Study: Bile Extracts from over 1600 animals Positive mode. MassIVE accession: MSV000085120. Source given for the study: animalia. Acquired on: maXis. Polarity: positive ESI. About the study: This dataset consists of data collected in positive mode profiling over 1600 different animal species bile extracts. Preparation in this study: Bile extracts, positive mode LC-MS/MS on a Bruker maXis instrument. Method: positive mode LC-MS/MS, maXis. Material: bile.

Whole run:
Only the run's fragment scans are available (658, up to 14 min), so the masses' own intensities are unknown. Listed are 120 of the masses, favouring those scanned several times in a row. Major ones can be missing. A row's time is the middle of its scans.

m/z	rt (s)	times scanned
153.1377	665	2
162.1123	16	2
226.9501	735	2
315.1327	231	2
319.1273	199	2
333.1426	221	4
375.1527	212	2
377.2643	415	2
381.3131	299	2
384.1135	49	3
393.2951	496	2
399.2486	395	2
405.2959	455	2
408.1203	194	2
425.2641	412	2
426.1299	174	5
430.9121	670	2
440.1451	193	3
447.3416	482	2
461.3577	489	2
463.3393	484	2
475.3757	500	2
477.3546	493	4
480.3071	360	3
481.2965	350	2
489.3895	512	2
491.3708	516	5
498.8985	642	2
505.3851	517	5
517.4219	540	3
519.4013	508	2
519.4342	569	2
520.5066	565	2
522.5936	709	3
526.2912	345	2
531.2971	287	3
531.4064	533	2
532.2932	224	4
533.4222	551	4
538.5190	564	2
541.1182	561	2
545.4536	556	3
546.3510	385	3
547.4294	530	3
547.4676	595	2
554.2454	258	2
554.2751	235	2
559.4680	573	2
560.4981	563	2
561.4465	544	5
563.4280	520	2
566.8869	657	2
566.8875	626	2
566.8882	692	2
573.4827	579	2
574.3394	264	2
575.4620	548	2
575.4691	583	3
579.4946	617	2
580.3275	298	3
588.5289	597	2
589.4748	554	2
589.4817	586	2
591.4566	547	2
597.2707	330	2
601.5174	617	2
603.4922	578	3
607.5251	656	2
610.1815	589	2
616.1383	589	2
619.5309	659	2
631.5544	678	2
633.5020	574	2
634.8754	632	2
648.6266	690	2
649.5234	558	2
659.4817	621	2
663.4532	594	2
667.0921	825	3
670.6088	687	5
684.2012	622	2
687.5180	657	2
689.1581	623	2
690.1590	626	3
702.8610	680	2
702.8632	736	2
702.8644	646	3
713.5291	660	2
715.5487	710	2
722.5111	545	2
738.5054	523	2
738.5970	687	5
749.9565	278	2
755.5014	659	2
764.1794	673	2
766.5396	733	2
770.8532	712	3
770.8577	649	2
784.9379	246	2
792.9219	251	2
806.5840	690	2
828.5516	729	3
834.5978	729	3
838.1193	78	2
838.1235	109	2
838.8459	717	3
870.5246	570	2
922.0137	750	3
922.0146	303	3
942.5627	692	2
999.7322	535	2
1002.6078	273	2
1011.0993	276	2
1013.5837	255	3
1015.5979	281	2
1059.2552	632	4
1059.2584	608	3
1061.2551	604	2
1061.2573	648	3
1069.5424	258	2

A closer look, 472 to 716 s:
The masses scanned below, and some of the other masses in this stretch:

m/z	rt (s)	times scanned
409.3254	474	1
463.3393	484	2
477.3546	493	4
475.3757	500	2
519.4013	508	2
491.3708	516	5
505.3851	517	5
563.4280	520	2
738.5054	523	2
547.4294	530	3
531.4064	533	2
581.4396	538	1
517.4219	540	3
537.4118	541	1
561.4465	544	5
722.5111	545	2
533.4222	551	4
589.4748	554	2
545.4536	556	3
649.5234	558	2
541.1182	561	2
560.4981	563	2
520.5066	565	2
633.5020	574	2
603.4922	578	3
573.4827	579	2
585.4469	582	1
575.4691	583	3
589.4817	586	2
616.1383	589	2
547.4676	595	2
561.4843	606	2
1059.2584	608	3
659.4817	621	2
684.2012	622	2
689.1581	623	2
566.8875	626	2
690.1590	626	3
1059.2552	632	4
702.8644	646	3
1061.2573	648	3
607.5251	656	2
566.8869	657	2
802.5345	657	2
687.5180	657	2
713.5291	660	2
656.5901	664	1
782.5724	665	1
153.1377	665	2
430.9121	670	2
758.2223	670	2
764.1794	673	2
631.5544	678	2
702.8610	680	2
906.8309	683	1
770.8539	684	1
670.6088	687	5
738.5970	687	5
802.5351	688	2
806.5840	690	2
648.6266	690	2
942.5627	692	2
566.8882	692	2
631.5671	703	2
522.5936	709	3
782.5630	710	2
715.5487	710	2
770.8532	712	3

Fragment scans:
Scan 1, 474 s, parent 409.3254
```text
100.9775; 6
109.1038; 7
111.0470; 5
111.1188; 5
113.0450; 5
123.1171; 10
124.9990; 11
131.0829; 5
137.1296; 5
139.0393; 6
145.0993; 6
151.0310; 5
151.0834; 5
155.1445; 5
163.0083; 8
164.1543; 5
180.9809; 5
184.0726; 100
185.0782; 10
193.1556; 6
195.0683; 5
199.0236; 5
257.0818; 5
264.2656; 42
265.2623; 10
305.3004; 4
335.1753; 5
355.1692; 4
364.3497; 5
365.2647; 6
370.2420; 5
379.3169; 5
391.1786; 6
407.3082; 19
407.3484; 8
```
Low-mass fragments fit 139.0393 C7H7O3+, 123.1171 C9H15+. Formula: undetermined. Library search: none.

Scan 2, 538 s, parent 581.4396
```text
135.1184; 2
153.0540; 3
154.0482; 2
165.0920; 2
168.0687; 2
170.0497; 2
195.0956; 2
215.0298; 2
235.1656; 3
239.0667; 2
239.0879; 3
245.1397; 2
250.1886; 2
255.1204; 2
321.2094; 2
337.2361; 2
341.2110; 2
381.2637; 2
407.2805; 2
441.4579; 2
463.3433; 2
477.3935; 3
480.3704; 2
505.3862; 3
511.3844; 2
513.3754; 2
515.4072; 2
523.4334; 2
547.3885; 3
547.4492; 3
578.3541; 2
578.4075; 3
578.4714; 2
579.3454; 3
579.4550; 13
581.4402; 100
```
Precursor loses H2S to 547.4492, C5H8 to 513.3754. Formula: undetermined. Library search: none.

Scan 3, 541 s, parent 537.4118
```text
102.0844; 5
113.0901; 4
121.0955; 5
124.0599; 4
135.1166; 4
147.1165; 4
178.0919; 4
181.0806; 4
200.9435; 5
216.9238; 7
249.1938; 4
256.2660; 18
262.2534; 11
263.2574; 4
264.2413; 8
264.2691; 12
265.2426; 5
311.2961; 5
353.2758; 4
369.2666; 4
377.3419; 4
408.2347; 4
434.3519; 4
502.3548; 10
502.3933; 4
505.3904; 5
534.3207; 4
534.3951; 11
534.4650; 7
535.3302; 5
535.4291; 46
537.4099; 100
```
Low-mass fragments fit 147.1165 C11H15+, 135.1166 C10H15+. Formula: undetermined. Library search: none.

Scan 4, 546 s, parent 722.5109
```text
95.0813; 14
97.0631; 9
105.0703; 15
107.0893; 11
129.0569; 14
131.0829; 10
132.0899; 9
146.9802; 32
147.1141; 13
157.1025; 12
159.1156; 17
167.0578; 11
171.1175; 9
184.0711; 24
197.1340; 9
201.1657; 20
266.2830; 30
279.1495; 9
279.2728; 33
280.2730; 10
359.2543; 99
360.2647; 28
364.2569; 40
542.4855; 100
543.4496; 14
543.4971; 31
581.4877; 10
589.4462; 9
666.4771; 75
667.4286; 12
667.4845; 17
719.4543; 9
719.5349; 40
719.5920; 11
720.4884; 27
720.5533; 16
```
The ion is C41H73NO7P+. A better scan would help confirm this.

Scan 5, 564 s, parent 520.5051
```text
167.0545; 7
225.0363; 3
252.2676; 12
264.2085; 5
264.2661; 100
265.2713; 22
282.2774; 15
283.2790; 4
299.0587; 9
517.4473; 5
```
Lipid: Cer 18:1;O2/16:0 (C34H67NO3, [M+H-H2O]+).
Fragment ions: 282.2774 = C18H36NO+; 264.2661 = C18H34N+; 252.2676 = C17H34N+

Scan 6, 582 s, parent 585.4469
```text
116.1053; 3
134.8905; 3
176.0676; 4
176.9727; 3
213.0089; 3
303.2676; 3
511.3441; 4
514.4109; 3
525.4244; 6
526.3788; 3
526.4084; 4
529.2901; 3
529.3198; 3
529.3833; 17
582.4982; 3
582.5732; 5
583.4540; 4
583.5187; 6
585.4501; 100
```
Precursor loses C4H8 to 529.3833, C2H4O2 to 525.4244. Formula: undetermined. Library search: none.

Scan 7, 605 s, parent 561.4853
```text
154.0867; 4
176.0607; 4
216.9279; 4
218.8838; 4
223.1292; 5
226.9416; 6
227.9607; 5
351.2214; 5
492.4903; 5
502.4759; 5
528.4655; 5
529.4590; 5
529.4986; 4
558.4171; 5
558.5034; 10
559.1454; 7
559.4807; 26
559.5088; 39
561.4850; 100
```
Precursor loses CH4O to 529.4590. Low-mass fragments fit 154.0867 C8H12NO2+. Formula: undetermined. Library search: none.

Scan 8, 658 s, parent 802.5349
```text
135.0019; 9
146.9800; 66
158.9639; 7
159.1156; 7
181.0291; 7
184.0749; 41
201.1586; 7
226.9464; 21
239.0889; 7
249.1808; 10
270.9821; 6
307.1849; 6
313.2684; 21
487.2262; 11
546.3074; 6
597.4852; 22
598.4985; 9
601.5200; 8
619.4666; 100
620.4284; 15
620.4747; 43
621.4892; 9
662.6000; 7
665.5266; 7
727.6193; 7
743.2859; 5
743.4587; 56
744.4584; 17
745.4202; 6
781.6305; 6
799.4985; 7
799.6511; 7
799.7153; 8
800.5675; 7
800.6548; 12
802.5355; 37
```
Likely the lipid PC 38:8 (C46H76NO8P, [M+H]+). (p = 0.76).
Fragment ions: 802.5355 = C46H77NO8P+ (precursor); 744.4584 = C42H67NO8P+ (C4H10 lost); 743.4587 = C43H68O8P+ (C3H9N lost); 665.5266 = C40H74O5P+; 601.5200 = C39H69O4+; 487.2262 = C27H36O6P+; 239.0889 = C12H15O5+; 184.0749 = C12H10NO+; 159.1156 = C12H15+

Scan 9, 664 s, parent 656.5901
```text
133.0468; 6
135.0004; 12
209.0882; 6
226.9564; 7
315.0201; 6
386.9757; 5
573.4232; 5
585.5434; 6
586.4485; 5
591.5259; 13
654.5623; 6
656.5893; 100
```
Ion formula probably C41H79NNaO3+. Another ion of the same compound would help confirm this.

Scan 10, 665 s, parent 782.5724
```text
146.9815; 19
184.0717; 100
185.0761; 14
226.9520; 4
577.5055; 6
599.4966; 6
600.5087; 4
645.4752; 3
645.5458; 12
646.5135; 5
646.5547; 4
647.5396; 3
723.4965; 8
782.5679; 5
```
Ion formula probably C44H81NO8P+. (p = 0.55). Likely class: Glycerophospholipids.
Fragment ions: 782.5679 = C44H81NO8P+ (precursor); 723.4965 = C41H72O8P+ (C3H9N lost); 646.5547 = C37H77NO5P+; 645.5458 = C41H73O5+; 184.0717 = C5H15NO4P+

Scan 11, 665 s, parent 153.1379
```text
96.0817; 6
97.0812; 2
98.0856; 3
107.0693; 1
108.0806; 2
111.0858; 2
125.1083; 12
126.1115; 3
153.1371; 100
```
The ion is C9H17N2+. A better scan would help confirm this.

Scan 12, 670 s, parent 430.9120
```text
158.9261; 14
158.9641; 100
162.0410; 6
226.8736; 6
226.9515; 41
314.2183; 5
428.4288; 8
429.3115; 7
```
Likely salt cluster ion. (p = 0.80)

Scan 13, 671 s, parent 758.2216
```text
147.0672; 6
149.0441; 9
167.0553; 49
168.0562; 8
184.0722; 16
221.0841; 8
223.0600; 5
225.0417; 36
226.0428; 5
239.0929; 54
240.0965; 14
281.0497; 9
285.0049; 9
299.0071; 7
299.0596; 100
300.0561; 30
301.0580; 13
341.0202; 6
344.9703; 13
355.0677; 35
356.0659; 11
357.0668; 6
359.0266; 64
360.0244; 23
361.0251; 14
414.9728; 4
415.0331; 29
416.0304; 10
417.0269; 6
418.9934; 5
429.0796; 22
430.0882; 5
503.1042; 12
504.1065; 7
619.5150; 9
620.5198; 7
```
Likely siloxane background ion. (p = 0.95)

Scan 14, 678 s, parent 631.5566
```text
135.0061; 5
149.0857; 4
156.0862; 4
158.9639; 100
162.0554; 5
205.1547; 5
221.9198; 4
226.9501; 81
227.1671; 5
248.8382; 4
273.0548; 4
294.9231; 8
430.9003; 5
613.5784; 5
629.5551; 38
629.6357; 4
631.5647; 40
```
Likely inorganic or metal-containing ion. A better scan would help confirm this. (p = 0.76)

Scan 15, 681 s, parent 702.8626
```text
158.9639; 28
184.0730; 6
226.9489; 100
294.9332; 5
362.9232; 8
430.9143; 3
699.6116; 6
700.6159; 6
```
Likely salt cluster ion. (p = 0.64)

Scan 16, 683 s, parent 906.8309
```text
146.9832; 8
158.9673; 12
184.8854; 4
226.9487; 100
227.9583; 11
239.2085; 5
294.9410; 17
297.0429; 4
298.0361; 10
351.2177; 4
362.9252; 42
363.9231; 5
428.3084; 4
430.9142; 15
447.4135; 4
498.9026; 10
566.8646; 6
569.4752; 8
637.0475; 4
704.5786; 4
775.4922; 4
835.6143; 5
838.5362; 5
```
Likely salt cluster ion. A better scan would help confirm this. (p = 0.59)

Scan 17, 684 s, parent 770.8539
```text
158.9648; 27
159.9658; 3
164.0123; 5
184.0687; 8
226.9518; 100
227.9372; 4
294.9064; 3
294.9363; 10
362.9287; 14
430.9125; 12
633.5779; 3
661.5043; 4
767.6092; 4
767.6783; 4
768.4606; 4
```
Likely salt cluster ion. (p = 0.90)

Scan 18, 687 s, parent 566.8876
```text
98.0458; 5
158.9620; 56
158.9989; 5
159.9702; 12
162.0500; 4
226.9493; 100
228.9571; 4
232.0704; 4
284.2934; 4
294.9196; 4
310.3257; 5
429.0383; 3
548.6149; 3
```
Likely salt cluster ion. (p = 0.80)

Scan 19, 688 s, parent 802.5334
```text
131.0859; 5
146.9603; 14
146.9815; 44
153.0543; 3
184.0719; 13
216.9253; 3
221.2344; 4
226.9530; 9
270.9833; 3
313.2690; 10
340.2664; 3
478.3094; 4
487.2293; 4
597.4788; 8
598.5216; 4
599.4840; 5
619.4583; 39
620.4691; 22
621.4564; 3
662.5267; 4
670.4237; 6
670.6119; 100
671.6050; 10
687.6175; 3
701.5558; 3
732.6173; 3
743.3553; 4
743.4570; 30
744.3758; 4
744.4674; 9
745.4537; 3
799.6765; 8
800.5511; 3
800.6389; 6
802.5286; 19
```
Ion formula probably C46H77NO8P+. Some main peaks are unassigned, so the spectrum may be mixed.

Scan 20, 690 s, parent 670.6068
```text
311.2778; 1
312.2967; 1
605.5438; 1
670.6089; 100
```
Ion formula probably C44H80NO3+. A better scan would help confirm this.

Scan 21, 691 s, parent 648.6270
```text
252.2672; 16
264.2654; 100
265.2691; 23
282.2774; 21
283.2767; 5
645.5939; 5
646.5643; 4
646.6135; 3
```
ceramide; Cer 18:1;O2/24:1; C42H81NO3; [M+H]+.
Fragment ions: 282.2774 = C18H36NO+; 252.2672 = C17H34N+

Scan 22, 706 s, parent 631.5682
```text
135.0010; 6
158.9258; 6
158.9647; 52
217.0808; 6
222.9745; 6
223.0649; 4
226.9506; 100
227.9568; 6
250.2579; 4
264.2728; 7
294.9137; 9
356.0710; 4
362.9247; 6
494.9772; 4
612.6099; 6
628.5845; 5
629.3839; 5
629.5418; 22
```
Likely inorganic or metal-containing ion. (p = 0.80)

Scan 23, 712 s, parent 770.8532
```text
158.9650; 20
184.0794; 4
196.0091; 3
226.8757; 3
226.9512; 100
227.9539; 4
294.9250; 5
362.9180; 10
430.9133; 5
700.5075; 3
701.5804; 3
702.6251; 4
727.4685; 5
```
Likely salt cluster ion. (p = 0.90)

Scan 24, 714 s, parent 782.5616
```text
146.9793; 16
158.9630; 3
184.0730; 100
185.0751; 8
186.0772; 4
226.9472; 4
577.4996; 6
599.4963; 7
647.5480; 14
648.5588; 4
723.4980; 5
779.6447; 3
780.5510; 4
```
Ion formula probably C42H82NNaO8P+. (p = 0.86) Likely class: Glycerophospholipids. A better scan would help confirm this.

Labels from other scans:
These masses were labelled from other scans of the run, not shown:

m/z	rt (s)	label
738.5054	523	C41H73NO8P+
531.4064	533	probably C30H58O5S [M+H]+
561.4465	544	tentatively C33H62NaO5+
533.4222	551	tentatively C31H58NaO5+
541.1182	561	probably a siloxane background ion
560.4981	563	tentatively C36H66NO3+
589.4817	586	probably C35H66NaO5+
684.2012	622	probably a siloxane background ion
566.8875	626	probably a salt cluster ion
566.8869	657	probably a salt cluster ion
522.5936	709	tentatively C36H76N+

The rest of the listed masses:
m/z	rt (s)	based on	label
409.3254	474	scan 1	unassigned
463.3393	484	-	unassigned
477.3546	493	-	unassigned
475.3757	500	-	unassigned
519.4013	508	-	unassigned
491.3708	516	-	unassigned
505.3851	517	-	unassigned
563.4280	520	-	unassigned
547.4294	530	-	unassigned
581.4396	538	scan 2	unassigned
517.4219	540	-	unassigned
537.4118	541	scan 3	unassigned
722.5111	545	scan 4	probably C41H73NO7P+
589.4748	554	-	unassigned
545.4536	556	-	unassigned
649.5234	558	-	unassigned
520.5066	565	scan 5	Cer 18:1;O2/16:0, C34H67NO3 [M+H-H2O]+
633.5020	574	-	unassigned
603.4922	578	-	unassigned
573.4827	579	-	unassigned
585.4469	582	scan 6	unassigned
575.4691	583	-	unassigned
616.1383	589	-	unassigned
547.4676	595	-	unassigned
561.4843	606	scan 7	unassigned
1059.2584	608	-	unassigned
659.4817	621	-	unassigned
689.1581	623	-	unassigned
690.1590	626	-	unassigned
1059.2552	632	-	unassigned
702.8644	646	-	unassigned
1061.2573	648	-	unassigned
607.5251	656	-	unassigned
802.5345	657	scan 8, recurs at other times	likely PC 38:8, C46H76NO8P [M+H]+ (perhaps background, or a peak's tail)
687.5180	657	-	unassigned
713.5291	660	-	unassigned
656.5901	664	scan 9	tentatively C41H79NNaO3+
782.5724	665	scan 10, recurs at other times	tentatively C44H81NO8P+ (perhaps background, or a peak's tail)
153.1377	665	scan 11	probably C9H17N2+
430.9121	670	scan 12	probably a salt cluster ion
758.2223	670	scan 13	probably a siloxane background ion
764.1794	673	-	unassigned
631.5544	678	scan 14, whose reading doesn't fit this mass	unassigned
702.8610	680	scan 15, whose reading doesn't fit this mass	unassigned
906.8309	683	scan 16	probably a salt cluster ion
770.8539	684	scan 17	probably a salt cluster ion
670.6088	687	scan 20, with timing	tentatively C44H80NO3+, though it may just be [M+Na]+ of the molecule that gives 648.6266 (Cer 18:1;O2/24:1)
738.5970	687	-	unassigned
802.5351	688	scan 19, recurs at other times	tentatively C46H77NO8P+ (the spectrum may be mixed) (perhaps background, or a peak's tail)
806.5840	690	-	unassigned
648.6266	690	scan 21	Cer 18:1;O2/24:1, C42H81NO3 [M+H]+
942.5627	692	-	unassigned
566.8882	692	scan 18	probably a salt cluster ion
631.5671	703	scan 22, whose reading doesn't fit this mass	unassigned
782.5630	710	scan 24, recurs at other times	tentatively C42H82NNaO8P+ (perhaps background, or a peak's tail)
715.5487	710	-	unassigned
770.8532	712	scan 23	probably a salt cluster ion